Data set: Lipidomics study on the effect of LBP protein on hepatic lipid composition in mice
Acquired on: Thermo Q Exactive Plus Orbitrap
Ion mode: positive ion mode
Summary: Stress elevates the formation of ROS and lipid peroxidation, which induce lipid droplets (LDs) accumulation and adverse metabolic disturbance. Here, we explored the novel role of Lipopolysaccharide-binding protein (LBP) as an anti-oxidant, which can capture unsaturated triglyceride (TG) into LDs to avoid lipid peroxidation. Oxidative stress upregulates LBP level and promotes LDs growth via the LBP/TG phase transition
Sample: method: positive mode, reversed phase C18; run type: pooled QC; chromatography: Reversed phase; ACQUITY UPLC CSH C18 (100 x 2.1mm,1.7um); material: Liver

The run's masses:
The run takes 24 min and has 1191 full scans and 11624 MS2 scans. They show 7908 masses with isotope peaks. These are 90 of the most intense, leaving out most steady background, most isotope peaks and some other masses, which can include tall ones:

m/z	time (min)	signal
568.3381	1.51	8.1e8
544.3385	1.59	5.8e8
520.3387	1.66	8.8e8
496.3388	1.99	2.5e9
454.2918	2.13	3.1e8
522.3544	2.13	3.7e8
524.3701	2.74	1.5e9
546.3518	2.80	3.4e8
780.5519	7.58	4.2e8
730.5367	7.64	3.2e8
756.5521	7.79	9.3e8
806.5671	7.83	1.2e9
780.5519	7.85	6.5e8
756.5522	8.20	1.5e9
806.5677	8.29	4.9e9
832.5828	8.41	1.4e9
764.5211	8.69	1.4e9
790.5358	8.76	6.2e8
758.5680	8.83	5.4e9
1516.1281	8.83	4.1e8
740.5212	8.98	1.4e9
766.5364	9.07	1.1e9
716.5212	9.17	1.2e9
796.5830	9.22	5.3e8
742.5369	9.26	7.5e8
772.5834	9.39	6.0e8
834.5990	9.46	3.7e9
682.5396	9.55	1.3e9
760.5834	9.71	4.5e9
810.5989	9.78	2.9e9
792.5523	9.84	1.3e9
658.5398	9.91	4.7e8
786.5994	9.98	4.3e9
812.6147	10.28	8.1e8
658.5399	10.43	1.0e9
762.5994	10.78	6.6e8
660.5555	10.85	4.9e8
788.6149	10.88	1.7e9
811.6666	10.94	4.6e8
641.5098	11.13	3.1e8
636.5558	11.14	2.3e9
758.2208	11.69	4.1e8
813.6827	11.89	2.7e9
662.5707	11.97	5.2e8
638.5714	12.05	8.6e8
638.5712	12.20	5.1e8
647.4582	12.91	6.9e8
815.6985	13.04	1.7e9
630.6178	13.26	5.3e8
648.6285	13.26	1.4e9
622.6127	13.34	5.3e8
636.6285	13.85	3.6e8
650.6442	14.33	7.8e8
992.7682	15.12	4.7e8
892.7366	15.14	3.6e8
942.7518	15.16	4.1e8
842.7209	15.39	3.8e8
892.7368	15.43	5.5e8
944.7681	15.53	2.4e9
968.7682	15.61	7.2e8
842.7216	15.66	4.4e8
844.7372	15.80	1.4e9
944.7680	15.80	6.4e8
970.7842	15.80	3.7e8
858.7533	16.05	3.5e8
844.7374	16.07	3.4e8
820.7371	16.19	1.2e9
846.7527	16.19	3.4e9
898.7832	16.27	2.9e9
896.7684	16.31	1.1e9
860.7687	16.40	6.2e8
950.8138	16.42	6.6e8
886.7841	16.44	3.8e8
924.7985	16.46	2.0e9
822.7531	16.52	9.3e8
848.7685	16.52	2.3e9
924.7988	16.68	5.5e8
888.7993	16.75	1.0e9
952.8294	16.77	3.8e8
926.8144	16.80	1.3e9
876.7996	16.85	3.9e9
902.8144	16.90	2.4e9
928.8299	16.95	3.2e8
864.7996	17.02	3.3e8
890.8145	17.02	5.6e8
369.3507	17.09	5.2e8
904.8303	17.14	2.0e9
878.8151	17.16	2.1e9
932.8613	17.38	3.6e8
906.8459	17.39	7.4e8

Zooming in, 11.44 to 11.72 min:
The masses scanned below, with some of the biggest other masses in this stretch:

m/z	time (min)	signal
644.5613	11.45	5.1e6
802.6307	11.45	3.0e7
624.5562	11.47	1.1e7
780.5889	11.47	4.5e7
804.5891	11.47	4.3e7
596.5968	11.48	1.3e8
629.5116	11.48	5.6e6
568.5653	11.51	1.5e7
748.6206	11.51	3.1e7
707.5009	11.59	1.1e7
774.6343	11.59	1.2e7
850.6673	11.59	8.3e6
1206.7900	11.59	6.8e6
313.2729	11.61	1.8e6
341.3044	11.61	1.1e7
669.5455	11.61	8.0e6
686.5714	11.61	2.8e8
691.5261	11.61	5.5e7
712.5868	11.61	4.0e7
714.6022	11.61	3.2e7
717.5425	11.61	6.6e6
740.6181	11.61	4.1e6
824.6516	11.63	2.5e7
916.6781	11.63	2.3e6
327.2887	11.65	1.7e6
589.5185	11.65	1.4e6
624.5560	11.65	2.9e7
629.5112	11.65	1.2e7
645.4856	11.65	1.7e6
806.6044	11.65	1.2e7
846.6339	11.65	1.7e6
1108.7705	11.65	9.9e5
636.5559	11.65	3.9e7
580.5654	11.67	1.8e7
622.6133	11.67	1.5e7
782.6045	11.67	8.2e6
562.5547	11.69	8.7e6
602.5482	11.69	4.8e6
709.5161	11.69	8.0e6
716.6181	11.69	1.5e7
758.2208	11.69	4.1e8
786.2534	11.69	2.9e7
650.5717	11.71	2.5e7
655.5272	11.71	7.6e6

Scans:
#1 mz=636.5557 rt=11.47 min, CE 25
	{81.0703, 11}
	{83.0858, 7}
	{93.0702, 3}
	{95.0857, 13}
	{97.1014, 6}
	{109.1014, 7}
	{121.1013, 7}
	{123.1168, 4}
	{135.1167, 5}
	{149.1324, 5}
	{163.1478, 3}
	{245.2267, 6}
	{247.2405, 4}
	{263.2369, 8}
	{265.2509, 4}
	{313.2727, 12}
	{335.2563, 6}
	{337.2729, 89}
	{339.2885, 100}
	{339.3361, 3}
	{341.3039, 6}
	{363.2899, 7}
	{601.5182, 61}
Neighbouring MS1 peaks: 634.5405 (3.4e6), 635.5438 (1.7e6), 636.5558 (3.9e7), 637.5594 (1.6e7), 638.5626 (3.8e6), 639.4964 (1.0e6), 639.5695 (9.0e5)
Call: DG 18:1_18:2, C39H70O5, [M+NH4]+; diacylglycerol by its class-specific fragments.

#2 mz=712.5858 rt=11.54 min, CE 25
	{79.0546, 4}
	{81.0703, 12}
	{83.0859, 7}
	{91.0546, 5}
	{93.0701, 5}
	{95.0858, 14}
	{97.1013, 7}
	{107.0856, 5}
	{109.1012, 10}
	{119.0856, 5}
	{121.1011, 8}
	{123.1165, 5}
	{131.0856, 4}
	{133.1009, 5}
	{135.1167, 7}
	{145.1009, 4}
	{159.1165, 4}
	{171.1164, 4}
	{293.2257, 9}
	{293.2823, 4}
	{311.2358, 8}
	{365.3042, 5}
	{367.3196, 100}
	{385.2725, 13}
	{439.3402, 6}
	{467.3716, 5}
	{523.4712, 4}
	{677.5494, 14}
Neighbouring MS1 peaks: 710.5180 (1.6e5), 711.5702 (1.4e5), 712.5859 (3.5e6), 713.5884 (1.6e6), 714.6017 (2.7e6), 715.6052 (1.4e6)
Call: [M+NH4]+ of DG 20:1_22:6, C45H74O5 (rule-based lipid annotation).

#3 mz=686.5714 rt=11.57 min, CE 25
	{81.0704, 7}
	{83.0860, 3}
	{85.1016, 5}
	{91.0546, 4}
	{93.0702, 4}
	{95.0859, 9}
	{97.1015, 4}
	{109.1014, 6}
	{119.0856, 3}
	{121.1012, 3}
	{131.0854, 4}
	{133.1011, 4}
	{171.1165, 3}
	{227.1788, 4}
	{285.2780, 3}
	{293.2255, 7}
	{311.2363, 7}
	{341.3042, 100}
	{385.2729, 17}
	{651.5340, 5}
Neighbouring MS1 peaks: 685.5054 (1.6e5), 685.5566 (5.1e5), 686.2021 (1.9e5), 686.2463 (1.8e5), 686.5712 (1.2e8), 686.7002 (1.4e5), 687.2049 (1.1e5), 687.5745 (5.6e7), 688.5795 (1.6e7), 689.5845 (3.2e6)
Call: [M+NH4]+ of DG 18:0_22:6, C43H72O5 (rule-based lipid annotation).

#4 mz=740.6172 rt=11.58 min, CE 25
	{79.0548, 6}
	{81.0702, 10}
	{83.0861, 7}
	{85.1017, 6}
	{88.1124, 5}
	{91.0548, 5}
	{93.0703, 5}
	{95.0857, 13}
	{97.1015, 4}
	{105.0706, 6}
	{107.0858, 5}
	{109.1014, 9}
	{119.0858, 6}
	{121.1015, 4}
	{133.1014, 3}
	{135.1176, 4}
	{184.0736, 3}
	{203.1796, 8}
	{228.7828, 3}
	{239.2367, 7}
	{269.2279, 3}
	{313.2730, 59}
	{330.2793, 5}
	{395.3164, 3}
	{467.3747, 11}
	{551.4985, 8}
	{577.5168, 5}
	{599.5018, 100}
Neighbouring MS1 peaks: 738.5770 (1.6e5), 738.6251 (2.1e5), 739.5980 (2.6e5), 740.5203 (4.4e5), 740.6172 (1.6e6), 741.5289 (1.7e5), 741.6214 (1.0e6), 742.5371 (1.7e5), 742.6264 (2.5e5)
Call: Ion formula probably C47H82NO5+. The call may need more than this one scan.

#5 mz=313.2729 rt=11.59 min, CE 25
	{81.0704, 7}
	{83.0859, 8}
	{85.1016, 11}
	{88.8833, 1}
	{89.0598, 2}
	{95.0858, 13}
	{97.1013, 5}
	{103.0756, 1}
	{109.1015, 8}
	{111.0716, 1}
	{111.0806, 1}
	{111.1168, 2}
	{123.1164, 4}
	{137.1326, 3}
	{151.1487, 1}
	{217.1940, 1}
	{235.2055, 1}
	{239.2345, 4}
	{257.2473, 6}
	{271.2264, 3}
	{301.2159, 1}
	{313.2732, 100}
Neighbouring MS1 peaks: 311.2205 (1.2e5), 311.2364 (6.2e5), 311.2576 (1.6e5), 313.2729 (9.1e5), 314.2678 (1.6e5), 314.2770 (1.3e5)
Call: Ion formula C19H37O3+; adduct and structure open. May be an in-source fragment. Confidence 1.00.

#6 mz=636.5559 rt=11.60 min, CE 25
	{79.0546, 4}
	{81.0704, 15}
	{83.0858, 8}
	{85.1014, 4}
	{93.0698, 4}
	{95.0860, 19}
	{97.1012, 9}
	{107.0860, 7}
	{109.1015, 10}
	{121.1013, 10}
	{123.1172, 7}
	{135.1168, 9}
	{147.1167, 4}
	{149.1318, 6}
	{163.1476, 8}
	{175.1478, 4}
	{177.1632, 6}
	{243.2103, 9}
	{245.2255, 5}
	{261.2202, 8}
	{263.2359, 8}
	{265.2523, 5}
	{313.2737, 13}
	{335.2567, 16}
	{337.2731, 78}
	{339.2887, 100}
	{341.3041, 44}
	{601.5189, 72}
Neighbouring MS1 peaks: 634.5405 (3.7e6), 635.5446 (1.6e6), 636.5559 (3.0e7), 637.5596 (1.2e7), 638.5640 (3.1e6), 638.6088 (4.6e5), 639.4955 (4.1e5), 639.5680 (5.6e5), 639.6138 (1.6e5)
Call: Lipid: DG 36:3 (C39H70O5, [M+NH4]+).

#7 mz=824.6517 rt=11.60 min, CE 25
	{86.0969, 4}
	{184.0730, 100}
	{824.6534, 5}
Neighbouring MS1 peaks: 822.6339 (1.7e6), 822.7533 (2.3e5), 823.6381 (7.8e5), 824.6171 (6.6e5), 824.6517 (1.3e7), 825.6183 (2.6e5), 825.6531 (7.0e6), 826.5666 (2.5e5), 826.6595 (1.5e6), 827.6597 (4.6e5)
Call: Likely formula C48H90NO7P ([M+H]+, ion C48H91NO7P+). Confidence 1.00.

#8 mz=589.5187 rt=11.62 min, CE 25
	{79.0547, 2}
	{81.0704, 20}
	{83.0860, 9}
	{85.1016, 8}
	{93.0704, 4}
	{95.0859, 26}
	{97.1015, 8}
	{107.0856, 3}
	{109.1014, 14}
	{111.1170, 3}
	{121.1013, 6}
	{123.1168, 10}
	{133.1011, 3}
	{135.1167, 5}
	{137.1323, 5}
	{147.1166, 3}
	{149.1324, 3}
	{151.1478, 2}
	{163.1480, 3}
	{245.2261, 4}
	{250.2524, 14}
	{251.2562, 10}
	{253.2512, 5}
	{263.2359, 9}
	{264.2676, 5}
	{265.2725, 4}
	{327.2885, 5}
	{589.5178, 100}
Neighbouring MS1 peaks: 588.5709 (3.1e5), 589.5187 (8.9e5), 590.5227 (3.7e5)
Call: Likely formula C38H70O5 ([M+H-H2O]+, ion C38H69O4+). Confidence 0.86.

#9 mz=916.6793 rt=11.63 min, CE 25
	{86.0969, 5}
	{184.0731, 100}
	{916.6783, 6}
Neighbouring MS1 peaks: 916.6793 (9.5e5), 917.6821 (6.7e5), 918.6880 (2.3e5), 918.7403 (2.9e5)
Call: Likely formula C54H94NO8P ([M+H]+, ion C54H95NO8P+). Confidence 0.98.

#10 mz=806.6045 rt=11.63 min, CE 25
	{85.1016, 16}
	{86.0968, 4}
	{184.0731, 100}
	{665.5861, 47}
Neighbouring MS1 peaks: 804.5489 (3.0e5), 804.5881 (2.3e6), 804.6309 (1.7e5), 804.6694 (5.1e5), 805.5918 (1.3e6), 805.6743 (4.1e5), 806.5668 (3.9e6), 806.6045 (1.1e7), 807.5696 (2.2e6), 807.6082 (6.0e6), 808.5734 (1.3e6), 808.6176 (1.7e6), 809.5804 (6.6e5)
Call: Ion formula C47H85NO7P+; adduct and structure open. Confidence 0.96.

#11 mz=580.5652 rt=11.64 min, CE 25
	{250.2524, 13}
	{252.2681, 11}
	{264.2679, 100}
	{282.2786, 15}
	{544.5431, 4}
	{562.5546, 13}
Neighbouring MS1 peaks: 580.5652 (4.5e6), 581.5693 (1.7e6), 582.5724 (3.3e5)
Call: Cer 18:1;O2/19:0, C37H73NO3, [M+H]+; ceramide by its class-specific fragments.

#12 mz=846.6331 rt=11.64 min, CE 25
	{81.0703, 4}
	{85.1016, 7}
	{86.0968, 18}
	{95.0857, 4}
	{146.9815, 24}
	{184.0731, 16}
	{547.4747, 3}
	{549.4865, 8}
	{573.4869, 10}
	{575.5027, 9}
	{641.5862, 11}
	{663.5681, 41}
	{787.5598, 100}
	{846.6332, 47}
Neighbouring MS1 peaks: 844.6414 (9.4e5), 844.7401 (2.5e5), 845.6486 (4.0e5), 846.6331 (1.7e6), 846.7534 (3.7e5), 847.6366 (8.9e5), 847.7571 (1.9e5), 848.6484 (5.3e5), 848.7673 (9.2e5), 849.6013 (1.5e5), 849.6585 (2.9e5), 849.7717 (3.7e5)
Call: Elutes with scan 7, and together they fit one molecule, C48H90NO7P, as [M+H]+ there and [M+Na]+ here. Going by this scan only: Ion formula C50H89NO7P+; adduct and structure open. A better scan would help confirm this.

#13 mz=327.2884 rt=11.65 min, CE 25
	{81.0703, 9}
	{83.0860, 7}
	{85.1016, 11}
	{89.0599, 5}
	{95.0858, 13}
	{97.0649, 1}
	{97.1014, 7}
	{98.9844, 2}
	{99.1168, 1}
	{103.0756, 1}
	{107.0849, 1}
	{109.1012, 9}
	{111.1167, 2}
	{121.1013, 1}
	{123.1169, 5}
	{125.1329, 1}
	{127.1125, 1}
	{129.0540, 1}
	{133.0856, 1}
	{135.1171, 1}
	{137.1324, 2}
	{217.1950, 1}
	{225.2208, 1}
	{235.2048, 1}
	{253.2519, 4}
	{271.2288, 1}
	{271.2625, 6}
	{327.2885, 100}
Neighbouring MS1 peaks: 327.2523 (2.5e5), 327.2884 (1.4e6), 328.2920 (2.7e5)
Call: Ion formula C20H39O3+; adduct and structure open. Confidence 0.99.

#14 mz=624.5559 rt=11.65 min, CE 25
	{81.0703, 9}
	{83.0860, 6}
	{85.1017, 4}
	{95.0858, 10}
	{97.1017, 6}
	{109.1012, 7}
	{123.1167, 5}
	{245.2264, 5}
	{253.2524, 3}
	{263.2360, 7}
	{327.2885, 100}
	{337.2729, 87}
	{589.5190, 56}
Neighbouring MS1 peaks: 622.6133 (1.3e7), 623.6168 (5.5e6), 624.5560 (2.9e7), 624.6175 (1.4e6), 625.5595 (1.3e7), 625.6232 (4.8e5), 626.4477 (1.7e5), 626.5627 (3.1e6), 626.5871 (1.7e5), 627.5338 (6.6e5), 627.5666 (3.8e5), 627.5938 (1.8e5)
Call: Appears at about the same time as scan 8, and together they fit one molecule, C38H70O5, as [M+H-H2O]+ there and [M+NH4]+ here. Fragments are those of a diacylglycerol. Mass fits DG 17:0_18:2, C38H70O5, as [M+NH4]+.

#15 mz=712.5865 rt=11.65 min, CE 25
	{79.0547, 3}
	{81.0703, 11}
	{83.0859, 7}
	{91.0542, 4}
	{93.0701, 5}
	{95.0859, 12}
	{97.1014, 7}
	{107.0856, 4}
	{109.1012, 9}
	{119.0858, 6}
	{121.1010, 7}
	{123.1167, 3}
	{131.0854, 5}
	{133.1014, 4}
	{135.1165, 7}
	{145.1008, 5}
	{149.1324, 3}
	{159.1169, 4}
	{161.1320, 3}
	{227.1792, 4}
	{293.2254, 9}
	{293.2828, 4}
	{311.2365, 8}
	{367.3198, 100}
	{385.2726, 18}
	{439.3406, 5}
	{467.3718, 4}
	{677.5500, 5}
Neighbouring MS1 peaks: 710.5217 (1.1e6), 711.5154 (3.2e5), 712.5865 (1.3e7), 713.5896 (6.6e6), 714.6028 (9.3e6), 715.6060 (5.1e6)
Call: [M+NH4]+ of DG 20:1_22:6, C45H74O5 (rule-based lipid annotation). Double-bond positions are not determined.

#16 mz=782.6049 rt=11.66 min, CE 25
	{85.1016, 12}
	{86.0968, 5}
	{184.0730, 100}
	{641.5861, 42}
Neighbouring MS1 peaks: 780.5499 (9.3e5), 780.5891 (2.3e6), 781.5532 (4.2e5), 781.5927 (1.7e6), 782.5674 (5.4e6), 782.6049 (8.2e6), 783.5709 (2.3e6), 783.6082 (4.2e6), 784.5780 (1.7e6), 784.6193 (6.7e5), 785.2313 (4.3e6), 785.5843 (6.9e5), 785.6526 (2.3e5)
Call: Ion formula C45H85NO7P+; adduct and structure open. Confidence 0.91.

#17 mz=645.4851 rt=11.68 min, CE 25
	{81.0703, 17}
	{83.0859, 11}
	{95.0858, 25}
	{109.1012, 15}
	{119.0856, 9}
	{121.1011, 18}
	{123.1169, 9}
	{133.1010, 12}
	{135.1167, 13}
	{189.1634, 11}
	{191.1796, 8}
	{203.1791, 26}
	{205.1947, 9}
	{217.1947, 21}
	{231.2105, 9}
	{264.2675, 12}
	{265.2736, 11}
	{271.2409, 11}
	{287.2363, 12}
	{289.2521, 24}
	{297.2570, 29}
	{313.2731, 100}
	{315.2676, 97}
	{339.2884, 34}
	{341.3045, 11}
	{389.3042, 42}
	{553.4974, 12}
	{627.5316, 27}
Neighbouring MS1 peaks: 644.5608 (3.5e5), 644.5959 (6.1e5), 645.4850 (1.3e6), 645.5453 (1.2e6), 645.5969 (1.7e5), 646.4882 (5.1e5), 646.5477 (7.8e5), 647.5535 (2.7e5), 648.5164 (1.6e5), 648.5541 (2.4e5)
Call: Elutes with scan 14, and the two masses fit one molecule, C38H70O5, as [M+NH4]+ there and [M+K]+ here. So this ion is probably C38H70KO5+.

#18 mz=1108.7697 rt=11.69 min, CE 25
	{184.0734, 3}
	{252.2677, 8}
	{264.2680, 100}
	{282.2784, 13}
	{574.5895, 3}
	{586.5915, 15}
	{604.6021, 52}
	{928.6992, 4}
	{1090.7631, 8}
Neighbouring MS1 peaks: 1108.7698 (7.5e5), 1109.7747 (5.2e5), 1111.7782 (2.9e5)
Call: Likely formula C58H109NO18 ([M+H]+, ion C58H110NO18+). Confidence 0.99.
Ranked candidates for C58H109NO18 [M+H]+:
  CCCCCCCCCCCCCC=CC(O)C(COC1OC(CO)C(OC2OC(CO)C(OC3OC(CO)C(O)C(O)C3O)C(O)C2O)C(O)C1O)NC(=O)CCCCCCCCCCCCCCCCCCCCC, p=0.29
  CCCCCCCCCCCCCC=CC(O)C(COC1OC(COC2OC(CO)C(OC3OC(CO)C(O)C(O)C3O)C(O)C2O)C(O)C(O)C1O)NC(=O)CCCCCCCCCCCCCCCCCCCCC, p=0.10
  iGb3Cer d18:1/22:0, CCCCCCCCCCCCCC=CC(O)C(COC1OC(CO)C(OC2OC(CO)C(O)C(OC3OC(CO)C(O)C(O)C3O)C2O)C(O)C1O)NC(=O)CCCCCCCCCCCCCCCCCCCCC, p=0.06
  not listed, p=0.55

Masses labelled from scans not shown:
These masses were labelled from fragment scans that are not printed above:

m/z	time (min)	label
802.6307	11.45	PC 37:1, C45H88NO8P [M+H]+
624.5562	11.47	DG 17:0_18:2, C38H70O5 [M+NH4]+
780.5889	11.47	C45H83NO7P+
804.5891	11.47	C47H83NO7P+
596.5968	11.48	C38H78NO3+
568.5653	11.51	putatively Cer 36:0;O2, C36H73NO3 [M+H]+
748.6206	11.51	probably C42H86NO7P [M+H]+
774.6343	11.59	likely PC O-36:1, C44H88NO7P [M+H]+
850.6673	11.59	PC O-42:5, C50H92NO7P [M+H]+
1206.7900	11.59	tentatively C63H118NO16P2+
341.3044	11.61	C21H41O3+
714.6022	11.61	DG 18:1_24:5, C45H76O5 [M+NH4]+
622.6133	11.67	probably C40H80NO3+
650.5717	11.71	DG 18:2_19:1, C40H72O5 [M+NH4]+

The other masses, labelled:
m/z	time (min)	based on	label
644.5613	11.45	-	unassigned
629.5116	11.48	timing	probably [M+Na]+ of the molecule that gives 624.5562 (DG 17:0_18:2)
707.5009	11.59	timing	probably [M+K]+ of the molecule that gives 686.5714 (DG 18:0_22:6)
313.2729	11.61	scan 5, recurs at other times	C19H37O3+ (perhaps background, or a peak's tail)
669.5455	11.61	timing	probably [M+H]+ of the molecule that gives 686.5714 (DG 18:0_22:6)
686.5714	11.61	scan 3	DG 18:0_22:6, C43H72O5 [M+NH4]+
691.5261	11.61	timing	probably [M+Na]+ of the molecule that gives 686.5714 (DG 18:0_22:6)
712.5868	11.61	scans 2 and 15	DG 20:1_22:6, C45H74O5 [M+NH4]+
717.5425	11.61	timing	probably [M+Na]+ of the molecule that gives 712.5868 (DG 20:1_22:6)
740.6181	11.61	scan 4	tentatively C47H82NO5+
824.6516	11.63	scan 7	probably C48H90NO7P [M+H]+
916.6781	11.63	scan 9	probably C54H94NO8P [M+H]+
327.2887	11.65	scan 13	C20H39O3+
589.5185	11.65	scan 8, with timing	probably [M+H-H2O]+ of the molecule that gives 624.5560 (DG 17:0_18:2)
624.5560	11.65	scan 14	DG 17:0_18:2, C38H70O5 [M+NH4]+
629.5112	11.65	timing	probably [M+Na]+ of the molecule that gives 624.5560 (DG 17:0_18:2)
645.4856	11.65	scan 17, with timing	probably [M+K]+ of the molecule that gives 624.5560 (DG 17:0_18:2)
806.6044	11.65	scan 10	C47H85NO7P+
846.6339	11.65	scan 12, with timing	probably C50H89NO7P+, though it may just be [M+Na]+ of the molecule that gives 824.6516 (C48H90NO7P)
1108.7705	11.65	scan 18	probably C58H109NO18 [M+H]+
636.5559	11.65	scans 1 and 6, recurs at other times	DG 18:1_18:2, C39H70O5 [M+NH4]+ (perhaps background, or a peak's tail)
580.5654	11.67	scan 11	Cer 18:1;O2/19:0, C37H73NO3 [M+H]+
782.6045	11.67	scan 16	C45H85NO7P+
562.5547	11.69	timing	probably [M+H-H2O]+ of the molecule that gives 580.5654 (Cer 18:1;O2/19:0)
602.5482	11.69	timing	probably [M+Na]+ of the molecule that gives 580.5654 (Cer 18:1;O2/19:0)
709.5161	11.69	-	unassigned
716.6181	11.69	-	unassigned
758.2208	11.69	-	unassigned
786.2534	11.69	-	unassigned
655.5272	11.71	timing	probably [M+Na]+ of the molecule that gives 650.5717 (DG 18:2_19:1)

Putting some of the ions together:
- At 11.47 min, 2 masses probably come from one molecule, DG 17:0_18:2 (C38H70O5): 624.5562 [M+NH4]+ and 629.5116 [M+Na]+.
- At 11.61 min, 4 masses probably come from one molecule, DG 18:0_22:6 (C43H72O5): 686.5714 [M+NH4]+, 669.5455 [M+H]+, 691.5261 [M+Na]+ and 707.5009 [M+K]+.
- At 11.61 min, 2 masses probably come from one molecule, DG 20:1_22:6 (C45H74O5): 712.5868 [M+NH4]+ and 717.5425 [M+Na]+.
- At 11.65 min, 4 masses probably come from one molecule, DG 17:0_18:2 (C38H70O5): 624.5560 [M+NH4]+, 629.5112 [M+Na]+, 645.4856 [M+K]+ and 589.5185 [M+H-H2O]+.
- At 11.67 min, 3 masses probably come from one molecule, Cer 18:1;O2/19:0 (C37H73NO3): 580.5654 [M+H]+, 602.5482 [M+Na]+ and 562.5547 [M+H-H2O]+.
- At 11.71 min, 2 masses probably come from one molecule, DG 18:2_19:1 (C40H72O5): 650.5717 [M+NH4]+ and 655.5272 [M+Na]+.